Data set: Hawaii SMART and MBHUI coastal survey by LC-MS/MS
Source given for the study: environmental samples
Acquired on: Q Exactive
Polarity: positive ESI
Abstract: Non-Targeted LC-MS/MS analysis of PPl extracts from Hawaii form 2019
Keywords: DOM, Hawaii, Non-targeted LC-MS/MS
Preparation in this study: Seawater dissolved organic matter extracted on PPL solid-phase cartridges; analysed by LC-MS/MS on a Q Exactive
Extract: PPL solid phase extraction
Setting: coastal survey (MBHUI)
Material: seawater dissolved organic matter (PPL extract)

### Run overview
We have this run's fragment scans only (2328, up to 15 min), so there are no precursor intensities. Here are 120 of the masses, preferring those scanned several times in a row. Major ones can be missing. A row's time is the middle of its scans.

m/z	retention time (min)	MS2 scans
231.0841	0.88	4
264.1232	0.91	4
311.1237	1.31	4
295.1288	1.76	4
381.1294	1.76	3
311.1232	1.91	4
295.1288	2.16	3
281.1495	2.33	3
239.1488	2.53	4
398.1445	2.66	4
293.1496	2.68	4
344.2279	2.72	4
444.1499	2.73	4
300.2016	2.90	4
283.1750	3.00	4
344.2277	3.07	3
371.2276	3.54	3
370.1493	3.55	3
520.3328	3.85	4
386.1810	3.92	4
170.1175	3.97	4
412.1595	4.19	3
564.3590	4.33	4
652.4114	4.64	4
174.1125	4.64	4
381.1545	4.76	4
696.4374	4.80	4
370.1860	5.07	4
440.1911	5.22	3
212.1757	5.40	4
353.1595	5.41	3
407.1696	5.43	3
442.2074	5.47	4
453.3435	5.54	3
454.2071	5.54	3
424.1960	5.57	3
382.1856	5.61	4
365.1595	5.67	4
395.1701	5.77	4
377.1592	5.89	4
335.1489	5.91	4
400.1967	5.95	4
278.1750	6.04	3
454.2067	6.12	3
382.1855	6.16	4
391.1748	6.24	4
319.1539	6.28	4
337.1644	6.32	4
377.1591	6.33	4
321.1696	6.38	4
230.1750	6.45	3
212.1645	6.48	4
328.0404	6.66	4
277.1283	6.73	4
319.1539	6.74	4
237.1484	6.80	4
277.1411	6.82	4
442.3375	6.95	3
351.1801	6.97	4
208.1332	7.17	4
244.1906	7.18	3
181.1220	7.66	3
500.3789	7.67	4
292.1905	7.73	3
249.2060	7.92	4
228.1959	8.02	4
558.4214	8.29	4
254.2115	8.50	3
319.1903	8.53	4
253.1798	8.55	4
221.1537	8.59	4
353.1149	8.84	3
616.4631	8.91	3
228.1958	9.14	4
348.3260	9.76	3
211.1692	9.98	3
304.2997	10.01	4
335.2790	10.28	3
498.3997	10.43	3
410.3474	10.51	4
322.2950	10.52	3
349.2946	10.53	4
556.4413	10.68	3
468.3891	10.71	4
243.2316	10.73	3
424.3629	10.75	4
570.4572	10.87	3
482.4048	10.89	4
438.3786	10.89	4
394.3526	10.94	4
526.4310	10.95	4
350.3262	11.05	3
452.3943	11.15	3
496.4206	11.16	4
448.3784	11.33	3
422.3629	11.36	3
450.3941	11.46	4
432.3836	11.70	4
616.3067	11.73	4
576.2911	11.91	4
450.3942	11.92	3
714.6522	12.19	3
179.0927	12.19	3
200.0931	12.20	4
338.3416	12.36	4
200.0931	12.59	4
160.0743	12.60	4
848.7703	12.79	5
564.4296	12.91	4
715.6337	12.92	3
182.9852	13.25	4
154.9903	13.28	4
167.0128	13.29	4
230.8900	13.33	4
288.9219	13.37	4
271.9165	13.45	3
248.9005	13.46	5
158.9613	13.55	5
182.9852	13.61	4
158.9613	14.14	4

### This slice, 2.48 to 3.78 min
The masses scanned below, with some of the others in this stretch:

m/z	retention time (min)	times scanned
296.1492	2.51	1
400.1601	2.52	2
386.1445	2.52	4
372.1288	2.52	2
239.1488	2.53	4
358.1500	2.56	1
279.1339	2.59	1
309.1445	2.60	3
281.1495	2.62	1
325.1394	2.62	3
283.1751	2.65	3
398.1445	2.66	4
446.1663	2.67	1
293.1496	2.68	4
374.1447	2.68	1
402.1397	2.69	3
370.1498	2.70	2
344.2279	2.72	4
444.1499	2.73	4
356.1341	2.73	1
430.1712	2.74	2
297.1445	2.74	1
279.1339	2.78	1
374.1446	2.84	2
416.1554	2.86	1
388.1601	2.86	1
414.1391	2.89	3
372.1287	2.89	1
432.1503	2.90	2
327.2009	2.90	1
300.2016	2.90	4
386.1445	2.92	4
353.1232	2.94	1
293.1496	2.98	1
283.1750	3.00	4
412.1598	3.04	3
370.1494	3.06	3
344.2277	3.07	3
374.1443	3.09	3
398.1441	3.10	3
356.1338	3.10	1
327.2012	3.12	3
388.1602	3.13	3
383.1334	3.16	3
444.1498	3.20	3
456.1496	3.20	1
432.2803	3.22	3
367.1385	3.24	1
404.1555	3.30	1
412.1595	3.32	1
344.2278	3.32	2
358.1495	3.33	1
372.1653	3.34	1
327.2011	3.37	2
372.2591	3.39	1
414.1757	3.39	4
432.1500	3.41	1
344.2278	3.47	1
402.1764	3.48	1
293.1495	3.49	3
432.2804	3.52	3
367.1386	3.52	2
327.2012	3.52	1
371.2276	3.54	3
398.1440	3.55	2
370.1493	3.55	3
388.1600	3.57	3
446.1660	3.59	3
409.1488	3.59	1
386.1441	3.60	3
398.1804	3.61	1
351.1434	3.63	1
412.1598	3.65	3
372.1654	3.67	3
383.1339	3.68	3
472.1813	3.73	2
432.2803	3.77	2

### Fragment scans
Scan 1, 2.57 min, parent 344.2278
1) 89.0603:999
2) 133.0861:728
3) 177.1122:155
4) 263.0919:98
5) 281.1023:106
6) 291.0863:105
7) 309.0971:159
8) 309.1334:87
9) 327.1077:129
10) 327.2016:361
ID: Likely heptaethylene glycol, OCCOCCOCCOCCOCCOCCOCCO or a close isomer (C14H30O8, [M+NH4]+). Estimated probability 0.90.
Candidates for C14H30O8 [M+NH4]+, with the chance of each: 15% heptaethylene glycol, OCCOCCOCCOCCOCCOCCOCCO | 85% something else
Peak formulas, by exact mass: 89.0603 = C4H9O2+ | 133.0861 = C6H13O3+ | 177.1122 = C8H17O4+ | 327.2016 = C14H31O8+ (NH3 lost)

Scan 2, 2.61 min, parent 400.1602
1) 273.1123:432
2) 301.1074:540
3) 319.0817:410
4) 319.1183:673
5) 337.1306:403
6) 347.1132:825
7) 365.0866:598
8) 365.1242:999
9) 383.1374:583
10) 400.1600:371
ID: Ion formula C18H26NO9+; adduct and structure open. Estimated probability 1.00.
Peak formulas, by exact mass: 273.1123 = C16H17O4+ | 301.1074 = C17H17O5+ | 319.0817 = C16H15O7+ | 319.1183 = C17H19O6+ | 347.1132 = C18H19O7+ (2 H2O + NH3 lost) | 365.1242 = C18H21O8+ (H2O + NH3 lost) | 400.1600 = precursor

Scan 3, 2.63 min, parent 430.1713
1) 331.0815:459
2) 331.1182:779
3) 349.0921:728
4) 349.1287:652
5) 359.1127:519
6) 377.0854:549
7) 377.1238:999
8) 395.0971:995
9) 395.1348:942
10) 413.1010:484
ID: C19H28NO10+; most likely C19H24O10 as [M+NH4]+. No structure assigned. Estimated probability 0.97.
Peak formulas, by exact mass: 331.0815 = C17H15O7+ | 331.1182 = C18H19O6+ | 349.0921 = C17H17O8+ | 349.1287 = C18H21O7+ | 359.1127 = C19H19O7+ | 377.1238 = C19H21O8+ (2 H2O + NH3 lost) | 395.1348 = C19H23O9+ (H2O + NH3 lost)

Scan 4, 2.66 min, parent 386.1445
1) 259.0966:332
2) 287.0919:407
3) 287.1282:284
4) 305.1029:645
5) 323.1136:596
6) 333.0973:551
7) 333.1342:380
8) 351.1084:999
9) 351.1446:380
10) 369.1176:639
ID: Ion formula C17H24NO9+; adduct and structure open. Estimated probability 1.00.
Peak formulas, by exact mass: 259.0966 = C15H15O4+ | 287.0919 = C16H15O5+ | 305.1029 = C16H17O6+ | 323.1136 = C16H19O7+ (CH5NO2 lost) | 333.0973 = C17H17O7+ (2 H2O + NH3 lost) | 351.1084 = C17H19O8+ (H2O + NH3 lost)

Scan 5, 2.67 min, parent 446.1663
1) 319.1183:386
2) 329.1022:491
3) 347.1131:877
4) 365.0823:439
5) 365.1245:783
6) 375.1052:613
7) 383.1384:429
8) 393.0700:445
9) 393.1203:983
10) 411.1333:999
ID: C19H28NO11+; most likely C19H24O11 as [M+NH4]+. No structure assigned. Estimated probability 0.95.
Peak formulas, by exact mass: 319.1183 = C17H19O6+ | 329.1022 = C18H17O6+ | 347.1131 = C18H19O7+ | 365.1245 = C18H21O8+ | 393.1203 = C19H21O9+ (2 H2O + NH3 lost)

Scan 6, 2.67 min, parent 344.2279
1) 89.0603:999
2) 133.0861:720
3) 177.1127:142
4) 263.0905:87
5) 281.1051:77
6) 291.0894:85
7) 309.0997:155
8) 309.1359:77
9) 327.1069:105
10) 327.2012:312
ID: [M+NH4]+ of C14H30O8: heptaethylene glycol, OCCOCCOCCOCCOCCOCCOCCO, or an isomer much like it. Estimated probability 0.90.
Candidates for C14H30O8 [M+NH4]+, with the chance of each: 15% heptaethylene glycol, OCCOCCOCCOCCOCCOCCOCCO | 85% something else
Peak formulas, by exact mass: 89.0603 = C4H9O2+ | 133.0861 = C6H13O3+ | 177.1127 = C8H17O4+

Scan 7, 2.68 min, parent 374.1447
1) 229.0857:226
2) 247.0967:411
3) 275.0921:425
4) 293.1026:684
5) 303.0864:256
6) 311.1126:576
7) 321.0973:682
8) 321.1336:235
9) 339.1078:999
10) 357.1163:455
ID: C16H24NO9+; most likely C16H20O9 as [M+NH4]+. No structure assigned. Estimated probability 0.98.
Peak formulas, by exact mass: 247.0967 = C14H15O4+ | 275.0921 = C15H15O5+ | 293.1026 = C15H17O6+ | 303.0864 = C16H15O6+ | 311.1126 = C15H19O7+ (CH5NO2 lost) | 321.0973 = C16H17O7+ (2 H2O + NH3 lost) | 339.1078 = C16H19O8+ (H2O + NH3 lost)

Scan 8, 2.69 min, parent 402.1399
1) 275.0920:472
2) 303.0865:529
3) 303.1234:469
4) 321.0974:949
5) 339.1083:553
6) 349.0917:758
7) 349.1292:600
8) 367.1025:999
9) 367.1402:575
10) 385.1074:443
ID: C17H24NO10+; most likely C17H20O10 as [M+NH4]+. No structure assigned. Estimated probability 0.96.
Peak formulas, by exact mass: 275.0920 = C15H15O5+ | 303.0865 = C16H15O6+ | 321.0974 = C16H17O7+ | 339.1083 = C16H19O8+ (CH5NO2 lost) | 367.1025 = C17H19O9+ (H2O + NH3 lost)

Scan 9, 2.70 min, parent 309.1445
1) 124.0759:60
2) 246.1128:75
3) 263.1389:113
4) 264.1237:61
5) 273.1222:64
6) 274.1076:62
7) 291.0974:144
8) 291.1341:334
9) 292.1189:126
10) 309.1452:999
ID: Ion formula C15H21N2O5+; adduct and structure open. Estimated probability 0.99.
Peak formulas, by exact mass: 124.0759 = C7H10NO+ | 246.1128 = C14H16NO3+ (CH5NO2 lost) | 264.1237 = C14H18NO4+ (CH3NO lost) | 274.1076 = C15H16NO4+ (H2O + NH3 lost) | 291.1341 = C15H19N2O4+ (H2O lost) | 292.1189 = C15H18NO5+ (NH3 lost) | 309.1452 = precursor

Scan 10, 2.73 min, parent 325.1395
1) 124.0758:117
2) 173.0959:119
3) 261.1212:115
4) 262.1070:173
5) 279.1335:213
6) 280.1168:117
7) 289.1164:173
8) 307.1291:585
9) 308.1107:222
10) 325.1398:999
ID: Ion formula C15H21N2O6+; adduct and structure open. Estimated probability 0.99.
Peak formulas, by exact mass: 124.0758 = C7H10NO+ | 173.0959 = C12H13O+ | 307.1291 = C15H19N2O5+ (H2O lost) | 325.1398 = precursor

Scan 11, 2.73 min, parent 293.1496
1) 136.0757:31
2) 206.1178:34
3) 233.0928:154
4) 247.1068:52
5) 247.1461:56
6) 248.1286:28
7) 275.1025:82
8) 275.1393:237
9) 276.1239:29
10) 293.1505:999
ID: Ion formula C15H21N2O4+; adduct and structure open. Estimated probability 0.99.
Peak formulas, by exact mass: 136.0757 = C8H10NO+ | 206.1178 = C12H16NO2+ (C3H5NO2 lost) | 233.0928 = C12H13N2O3+ (C3H8O lost) | 248.1286 = C14H18NO3+ (CH3NO lost) | 275.1393 = C15H19N2O3+ (H2O lost) | 276.1239 = C15H18NO4+ (NH3 lost) | 293.1505 = precursor

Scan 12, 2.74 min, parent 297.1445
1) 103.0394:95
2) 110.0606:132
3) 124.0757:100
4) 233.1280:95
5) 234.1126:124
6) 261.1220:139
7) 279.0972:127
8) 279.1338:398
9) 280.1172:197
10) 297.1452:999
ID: Ion formula C14H21N2O5+; adduct and structure open. Estimated probability 0.99.
Peak formulas, by exact mass: 103.0394 = C4H7O3+ | 110.0606 = C6H8NO+ | 124.0757 = C7H10NO+ | 234.1126 = C13H16NO3+ (CH5NO2 lost) | 297.1452 = precursor

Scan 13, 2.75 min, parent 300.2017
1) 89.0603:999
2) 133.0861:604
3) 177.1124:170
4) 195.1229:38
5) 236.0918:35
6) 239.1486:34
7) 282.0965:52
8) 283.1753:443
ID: C12H26O7, seen as [M+NH4]+; assigned to Hexaethylene glycol, OCCOCCOCCOCCOCCOCCO. Estimated probability 0.94.
Candidates for C12H26O7 [M+NH4]+, with the chance of each: 94% Hexaethylene glycol, OCCOCCOCCOCCOCCOCCO | 6% something else
Peak formulas, by exact mass: 89.0603 = C4H9O2+ (*CCOCCO) | 133.0861 = C6H13O3+ (*CCOCCOCCO) | 283.1753 = C12H27O7+ (NH3 lost)

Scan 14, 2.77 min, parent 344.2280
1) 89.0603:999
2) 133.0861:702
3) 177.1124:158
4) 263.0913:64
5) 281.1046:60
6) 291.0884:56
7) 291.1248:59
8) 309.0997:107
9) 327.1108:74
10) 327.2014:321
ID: [M+NH4]+ of C14H30O8: heptaethylene glycol, OCCOCCOCCOCCOCCOCCOCCO, or an isomer much like it. Estimated probability 0.90.
Candidates for C14H30O8 [M+NH4]+, with the chance of each: 15% heptaethylene glycol, OCCOCCOCCOCCOCCOCCOCCO | 85% something else
Peak formulas, by exact mass: 89.0603 = C4H9O2+ | 133.0861 = C6H13O3+ | 177.1124 = C8H17O4+

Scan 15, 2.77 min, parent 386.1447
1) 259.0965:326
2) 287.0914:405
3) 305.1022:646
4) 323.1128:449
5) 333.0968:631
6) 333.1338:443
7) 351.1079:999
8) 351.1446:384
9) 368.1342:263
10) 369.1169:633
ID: Ion formula C17H24NO9+; adduct and structure open. Estimated probability 1.00.
Peak formulas, by exact mass: 259.0965 = C15H15O4+ | 305.1022 = C16H17O6+ | 323.1128 = C16H19O7+ (CH5NO2 lost) | 351.1079 = C17H19O8+ (H2O + NH3 lost) | 368.1342 = C17H22NO8+ (H2O lost)

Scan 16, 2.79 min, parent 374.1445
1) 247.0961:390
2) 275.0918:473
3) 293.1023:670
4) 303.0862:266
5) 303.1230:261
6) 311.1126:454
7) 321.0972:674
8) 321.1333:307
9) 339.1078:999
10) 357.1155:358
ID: C16H24NO9+; most likely C16H20O9 as [M+NH4]+. No structure assigned. Estimated probability 0.97.
Peak formulas, by exact mass: 275.0918 = C15H15O5+ | 293.1023 = C15H17O6+ | 321.0972 = C16H17O7+ (2 H2O + NH3 lost) | 339.1078 = C16H19O8+ (H2O + NH3 lost)

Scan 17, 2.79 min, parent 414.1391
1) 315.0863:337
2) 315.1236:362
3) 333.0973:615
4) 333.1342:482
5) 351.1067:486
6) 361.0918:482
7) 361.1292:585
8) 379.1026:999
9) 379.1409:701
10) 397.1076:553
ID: Ion formula C18H24NO10+; adduct and structure open. Estimated probability 0.96.
Peak formulas, by exact mass: 333.0973 = C17H17O7+ | 379.1026 = C18H19O9+ (H2O + NH3 lost)

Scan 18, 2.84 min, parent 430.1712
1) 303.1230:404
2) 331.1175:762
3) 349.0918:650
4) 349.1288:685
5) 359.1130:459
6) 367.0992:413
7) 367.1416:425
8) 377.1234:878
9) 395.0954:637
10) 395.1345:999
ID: C19H28NO10+; most likely C19H24O10 as [M+NH4]+. No structure assigned. Estimated probability 0.98.
Peak formulas, by exact mass: 303.1230 = C17H19O5+ | 349.1288 = C18H21O7+ | 359.1130 = C19H19O7+ | 377.1234 = C19H21O8+ (2 H2O + NH3 lost) | 395.1345 = C19H23O9+ (H2O + NH3 lost)

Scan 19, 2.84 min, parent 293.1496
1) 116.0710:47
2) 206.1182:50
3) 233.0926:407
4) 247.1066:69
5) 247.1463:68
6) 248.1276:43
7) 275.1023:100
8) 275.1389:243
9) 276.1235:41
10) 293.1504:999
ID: Ion formula C15H21N2O4+; adduct and structure open. Estimated probability 0.98.
Peak formulas, by exact mass: 116.0710 = C5H10NO2+ | 206.1182 = C12H16NO2+ (C3H5NO2 lost) | 233.0926 = C12H13N2O3+ (C3H8O lost) | 276.1235 = C15H18NO4+ (NH3 lost) | 293.1504 = precursor

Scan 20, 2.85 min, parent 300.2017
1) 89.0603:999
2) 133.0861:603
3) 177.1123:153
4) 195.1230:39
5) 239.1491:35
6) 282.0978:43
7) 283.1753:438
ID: C12H26O7, seen as [M+NH4]+; assigned to Hexaethylene glycol, OCCOCCOCCOCCOCCOCCO. Estimated probability 0.95. Likely class: Organooxygen compounds.
Candidates for C12H26O7 [M+NH4]+, with the chance of each: 95% Hexaethylene glycol, OCCOCCOCCOCCOCCOCCO | 5% something else
Peak formulas, by exact mass: 89.0603 = C4H9O2+ (*CCOCCO) | 133.0861 = C6H13O3+ (*CCOCCOCCO) | 283.1753 = C12H27O7+ (NH3 lost)

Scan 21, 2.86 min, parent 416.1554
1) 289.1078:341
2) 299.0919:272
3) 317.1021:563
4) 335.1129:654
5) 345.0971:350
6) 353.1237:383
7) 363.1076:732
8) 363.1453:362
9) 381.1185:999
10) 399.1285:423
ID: C18H26NO10+; most likely C18H22O10 as [M+NH4]+. No structure assigned. Estimated probability 0.97.
Peak formulas, by exact mass: 289.1078 = C16H17O5+ | 299.0919 = C17H15O5+ | 317.1021 = C17H17O6+ | 335.1129 = C17H19O7+ | 345.0971 = C18H17O7+ | 353.1237 = C17H21O8+ (CH5NO2 lost) | 363.1076 = C18H19O8+ (2 H2O + NH3 lost) | 381.1185 = C18H21O9+ (H2O + NH3 lost)

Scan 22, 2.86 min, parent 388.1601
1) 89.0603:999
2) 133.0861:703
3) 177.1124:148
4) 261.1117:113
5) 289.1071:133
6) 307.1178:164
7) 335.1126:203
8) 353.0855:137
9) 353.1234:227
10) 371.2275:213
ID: C17H26NO9+; most likely C17H22O9 as [M+NH4]+. No structure assigned. Estimated probability 0.99.
Peak formulas, by exact mass: 89.0603 = C4H9O2+ | 133.0861 = C6H13O3+ | 177.1124 = C8H17O4+ | 307.1178 = C16H19O6+ | 353.1234 = C17H21O8+ (H2O + NH3 lost)

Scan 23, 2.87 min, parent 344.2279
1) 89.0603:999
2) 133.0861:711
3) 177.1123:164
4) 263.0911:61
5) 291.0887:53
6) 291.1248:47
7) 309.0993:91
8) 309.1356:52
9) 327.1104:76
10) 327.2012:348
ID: [M+NH4]+ of C14H30O8: heptaethylene glycol, OCCOCCOCCOCCOCCOCCOCCO, or an isomer much like it. Estimated probability 0.90.
Candidates for C14H30O8 [M+NH4]+, with the chance of each: 15% heptaethylene glycol, OCCOCCOCCOCCOCCOCCOCCO | 85% something else
Peak formulas, by exact mass: 89.0603 = C4H9O2+ | 133.0861 = C6H13O3+ | 177.1123 = C8H17O4+

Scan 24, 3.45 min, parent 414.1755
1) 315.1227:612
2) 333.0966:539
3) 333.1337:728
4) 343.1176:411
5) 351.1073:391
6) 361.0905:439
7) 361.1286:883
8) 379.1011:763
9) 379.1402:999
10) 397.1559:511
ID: C19H28NO9+; most likely C19H24O9 as [M+NH4]+. No structure assigned.

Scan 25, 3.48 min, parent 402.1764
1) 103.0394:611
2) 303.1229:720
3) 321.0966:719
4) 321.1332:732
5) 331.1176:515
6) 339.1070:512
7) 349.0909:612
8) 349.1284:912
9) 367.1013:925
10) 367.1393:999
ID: C18H28NO9+; most likely C18H24O9 as [M+NH4]+. No structure assigned.

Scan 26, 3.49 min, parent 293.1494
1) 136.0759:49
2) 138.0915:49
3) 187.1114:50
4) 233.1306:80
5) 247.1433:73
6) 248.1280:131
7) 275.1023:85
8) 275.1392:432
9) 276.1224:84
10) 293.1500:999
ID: C15H21N2O4+; most likely C15H20N2O4 as [M+H]+. No structure assigned. Estimated probability 0.75.
Candidates for C15H20N2O4 [M+H]+, with the chance of each: 6% Bripiodionen, CC(C)C1OC(=C2C(=O)C(CC(N)=O)N=C2O)C=CC1C | 5% Epiderstatin, CC1CC(C)C(O)=NC1=CC(=O)CC1CC(=O)N=C(O)C1 | 89% something else
Peak formulas, by exact mass: 136.0759 = C8H10NO+ | 138.0915 = C8H12NO+ | 275.1392 = C15H19N2O3+ (H2O lost) | 293.1500 = precursor

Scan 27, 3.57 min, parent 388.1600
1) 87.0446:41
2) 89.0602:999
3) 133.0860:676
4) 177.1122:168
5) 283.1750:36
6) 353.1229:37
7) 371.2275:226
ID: C17H26NO9+; most likely C17H22O9 as [M+NH4]+. No structure assigned. Estimated probability 0.87.
Peak formulas, by exact mass: 87.0446 = C4H7O2+ | 89.0602 = C4H9O2+ | 133.0860 = C6H13O3+ | 177.1122 = C8H17O4+

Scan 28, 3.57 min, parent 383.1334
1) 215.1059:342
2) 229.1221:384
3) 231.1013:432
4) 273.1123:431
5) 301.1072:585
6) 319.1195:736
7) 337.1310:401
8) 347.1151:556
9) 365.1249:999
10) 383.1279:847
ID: Neutral losses: H2O to 365.1249, CH2O2 + H2O to 319.1195.

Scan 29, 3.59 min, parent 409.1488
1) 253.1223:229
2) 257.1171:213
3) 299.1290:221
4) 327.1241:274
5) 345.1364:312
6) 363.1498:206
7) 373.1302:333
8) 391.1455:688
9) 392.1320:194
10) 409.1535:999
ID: Neutral losses: 2 H2O to 373.1302.

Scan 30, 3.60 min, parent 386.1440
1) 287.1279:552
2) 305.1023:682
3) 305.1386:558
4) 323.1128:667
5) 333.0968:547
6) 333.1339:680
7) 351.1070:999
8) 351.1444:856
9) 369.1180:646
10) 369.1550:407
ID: Ion formula C17H24NO9+; adduct and structure open.

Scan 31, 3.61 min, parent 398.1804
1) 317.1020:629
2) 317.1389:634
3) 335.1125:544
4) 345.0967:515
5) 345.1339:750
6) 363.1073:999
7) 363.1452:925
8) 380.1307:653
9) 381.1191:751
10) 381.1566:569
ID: Neutral losses: H2O + NH3 to 363.1452.

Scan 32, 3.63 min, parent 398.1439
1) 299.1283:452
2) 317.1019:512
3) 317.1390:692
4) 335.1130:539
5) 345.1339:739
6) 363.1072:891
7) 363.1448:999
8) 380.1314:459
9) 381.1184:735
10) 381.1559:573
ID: Ion formula C18H24NO9+; adduct and structure open.

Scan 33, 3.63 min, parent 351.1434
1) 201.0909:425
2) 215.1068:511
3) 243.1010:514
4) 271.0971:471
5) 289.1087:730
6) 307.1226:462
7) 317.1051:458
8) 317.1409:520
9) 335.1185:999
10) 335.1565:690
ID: Ion formula probably C18H23O7+. Estimated probability 0.75.
Peak formulas, by exact mass: 201.0909 = C13H13O2+ | 215.1068 = C14H15O2+ | 271.0971 = C16H15O4+ | 289.1087 = C16H17O5+ (C2H6O2 lost)

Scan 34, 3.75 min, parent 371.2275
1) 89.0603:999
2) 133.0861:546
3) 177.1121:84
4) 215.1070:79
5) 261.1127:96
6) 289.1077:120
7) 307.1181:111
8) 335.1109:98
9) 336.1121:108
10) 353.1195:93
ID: [M+H]+ of C16H34O9; best candidate, uncertain: Octaethylene glycol, OCCOCCOCCOCCOCCOCCOCCOCCO. Estimated probability 0.62.
Candidates for C16H34O9 [M+H]+, with the chance of each: 62% Octaethylene glycol, OCCOCCOCCOCCOCCOCCOCCOCCO | 38% something else
Peak formulas, by exact mass: 89.0603 = C4H9O2+ | 133.0861 = C6H13O3+ | 177.1121 = C8H17O4+

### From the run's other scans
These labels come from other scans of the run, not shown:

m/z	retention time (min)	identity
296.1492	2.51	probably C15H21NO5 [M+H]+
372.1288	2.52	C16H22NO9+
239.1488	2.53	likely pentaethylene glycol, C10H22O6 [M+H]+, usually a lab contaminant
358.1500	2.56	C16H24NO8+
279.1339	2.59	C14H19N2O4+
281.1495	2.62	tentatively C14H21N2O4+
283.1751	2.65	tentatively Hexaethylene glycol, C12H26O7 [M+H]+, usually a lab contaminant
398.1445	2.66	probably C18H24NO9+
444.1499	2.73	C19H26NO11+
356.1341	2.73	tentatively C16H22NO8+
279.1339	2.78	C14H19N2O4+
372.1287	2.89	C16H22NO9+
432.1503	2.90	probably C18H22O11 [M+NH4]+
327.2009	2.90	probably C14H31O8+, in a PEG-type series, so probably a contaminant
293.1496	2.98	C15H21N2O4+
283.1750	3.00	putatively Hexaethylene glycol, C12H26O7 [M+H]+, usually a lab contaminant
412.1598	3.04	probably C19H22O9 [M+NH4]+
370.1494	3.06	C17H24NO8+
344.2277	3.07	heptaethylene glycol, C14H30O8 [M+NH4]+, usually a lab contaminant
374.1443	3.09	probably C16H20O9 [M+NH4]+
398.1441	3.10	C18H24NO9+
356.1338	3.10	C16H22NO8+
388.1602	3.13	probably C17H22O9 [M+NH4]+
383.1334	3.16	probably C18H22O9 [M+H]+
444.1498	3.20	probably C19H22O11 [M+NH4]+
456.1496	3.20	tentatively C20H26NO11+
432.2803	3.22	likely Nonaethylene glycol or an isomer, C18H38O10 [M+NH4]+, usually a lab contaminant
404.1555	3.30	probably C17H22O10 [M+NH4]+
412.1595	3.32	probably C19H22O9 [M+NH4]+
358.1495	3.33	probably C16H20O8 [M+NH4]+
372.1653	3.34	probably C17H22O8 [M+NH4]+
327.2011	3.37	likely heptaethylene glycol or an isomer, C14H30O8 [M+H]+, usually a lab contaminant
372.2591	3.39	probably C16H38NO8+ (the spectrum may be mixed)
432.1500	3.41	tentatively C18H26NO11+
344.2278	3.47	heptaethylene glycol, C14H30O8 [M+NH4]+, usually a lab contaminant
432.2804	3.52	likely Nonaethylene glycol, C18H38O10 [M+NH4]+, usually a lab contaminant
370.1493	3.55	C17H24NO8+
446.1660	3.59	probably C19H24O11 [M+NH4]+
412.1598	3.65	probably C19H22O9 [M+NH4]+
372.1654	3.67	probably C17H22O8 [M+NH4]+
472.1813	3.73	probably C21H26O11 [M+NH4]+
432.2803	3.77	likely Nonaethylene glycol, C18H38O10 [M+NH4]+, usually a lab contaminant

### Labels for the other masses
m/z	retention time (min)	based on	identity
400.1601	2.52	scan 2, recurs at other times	C18H26NO9+ (perhaps background, or a peak's tail)
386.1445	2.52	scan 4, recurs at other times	C17H24NO9+ (perhaps background, or a peak's tail)
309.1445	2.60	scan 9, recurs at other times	C15H21N2O5+ (perhaps background, or a peak's tail)
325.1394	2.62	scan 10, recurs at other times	C15H21N2O6+ (perhaps background, or a peak's tail)
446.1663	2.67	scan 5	probably C19H24O11 [M+NH4]+
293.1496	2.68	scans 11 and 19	C15H21N2O4+
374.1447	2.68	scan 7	probably C16H20O9 [M+NH4]+
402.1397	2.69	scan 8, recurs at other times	probably C17H20O10 [M+NH4]+ (perhaps background, or a peak's tail)
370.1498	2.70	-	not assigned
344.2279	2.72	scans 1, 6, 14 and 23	likely heptaethylene glycol or an isomer, C14H30O8 [M+NH4]+, usually a lab contaminant
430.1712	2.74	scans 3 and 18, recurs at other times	probably C19H24O10 [M+NH4]+ (perhaps background, or a peak's tail)
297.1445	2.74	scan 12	C14H21N2O5+
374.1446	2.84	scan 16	probably C16H20O9 [M+NH4]+
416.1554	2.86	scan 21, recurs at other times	probably C18H22O10 [M+NH4]+ (perhaps background, or a peak's tail)
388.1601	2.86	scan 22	probably C17H22O9 [M+NH4]+
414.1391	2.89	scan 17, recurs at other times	C18H24NO10+ (perhaps background, or a peak's tail)
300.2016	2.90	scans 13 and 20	Hexaethylene glycol, C12H26O7 [M+NH4]+, usually a lab contaminant
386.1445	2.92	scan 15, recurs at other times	C17H24NO9+ (perhaps background, or a peak's tail)
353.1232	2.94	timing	probably [M+H-H2O]+ of the molecule that gives 388.1601 (C17H22O9)
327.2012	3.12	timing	probably [M+H]+ of the molecule that gives 344.2277 (heptaethylene glycol), usually a lab contaminant
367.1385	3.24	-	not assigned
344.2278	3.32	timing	probably [M+NH4]+ of the molecule that gives 327.2011 (likely heptaethylene glycol or an isomer), usually a lab contaminant
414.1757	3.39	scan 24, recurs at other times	probably C19H24O9 [M+NH4]+ (perhaps background, or a peak's tail)
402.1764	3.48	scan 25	probably C18H24O9 [M+NH4]+
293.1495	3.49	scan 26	probably C15H20N2O4 [M+H]+
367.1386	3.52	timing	probably [M+H-H2O]+ of the molecule that gives 402.1764 (C18H24O9)
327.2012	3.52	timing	probably [M+H]+ of the molecule that gives 344.2278 (heptaethylene glycol), usually a lab contaminant
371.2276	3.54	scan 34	tentatively Octaethylene glycol, C16H34O9 [M+H]+, usually a lab contaminant
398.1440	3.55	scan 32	probably C18H24NO9+
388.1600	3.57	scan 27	probably C17H22O9 [M+NH4]+
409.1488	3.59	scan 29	not assigned
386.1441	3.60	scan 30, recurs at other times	probably C17H24NO9+ (perhaps background, or a peak's tail)
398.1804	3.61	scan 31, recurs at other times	not assigned (perhaps background, or a peak's tail)
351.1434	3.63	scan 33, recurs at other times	tentatively C18H23O7+ (perhaps background, or a peak's tail)
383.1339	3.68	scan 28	not assigned

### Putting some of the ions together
- At 2.86 min, 2 masses probably come from one molecule, C17H22O9: 388.1601 [M+NH4]+ and 353.1232 [M+H-H2O]+.
- At 3.07 min, 2 masses probably come from one molecule, heptaethylene glycol (C14H30O8), usually a lab contaminant: 344.2277 [M+NH4]+ and 327.2012 [M+H]+.
- At 3.37 min, 2 masses probably come from one molecule, likely heptaethylene glycol or an isomer (C14H30O8), usually a lab contaminant: 327.2011 [M+H]+ and 344.2278 [M+NH4]+.
- At 3.47 min, 2 masses probably come from one molecule, heptaethylene glycol (C14H30O8), usually a lab contaminant: 344.2278 [M+NH4]+ and 327.2012 [M+H]+.
- At 3.48 min, 2 masses probably come from one molecule, C18H24O9: 402.1764 [M+NH4]+ and 367.1386 [M+H-H2O]+.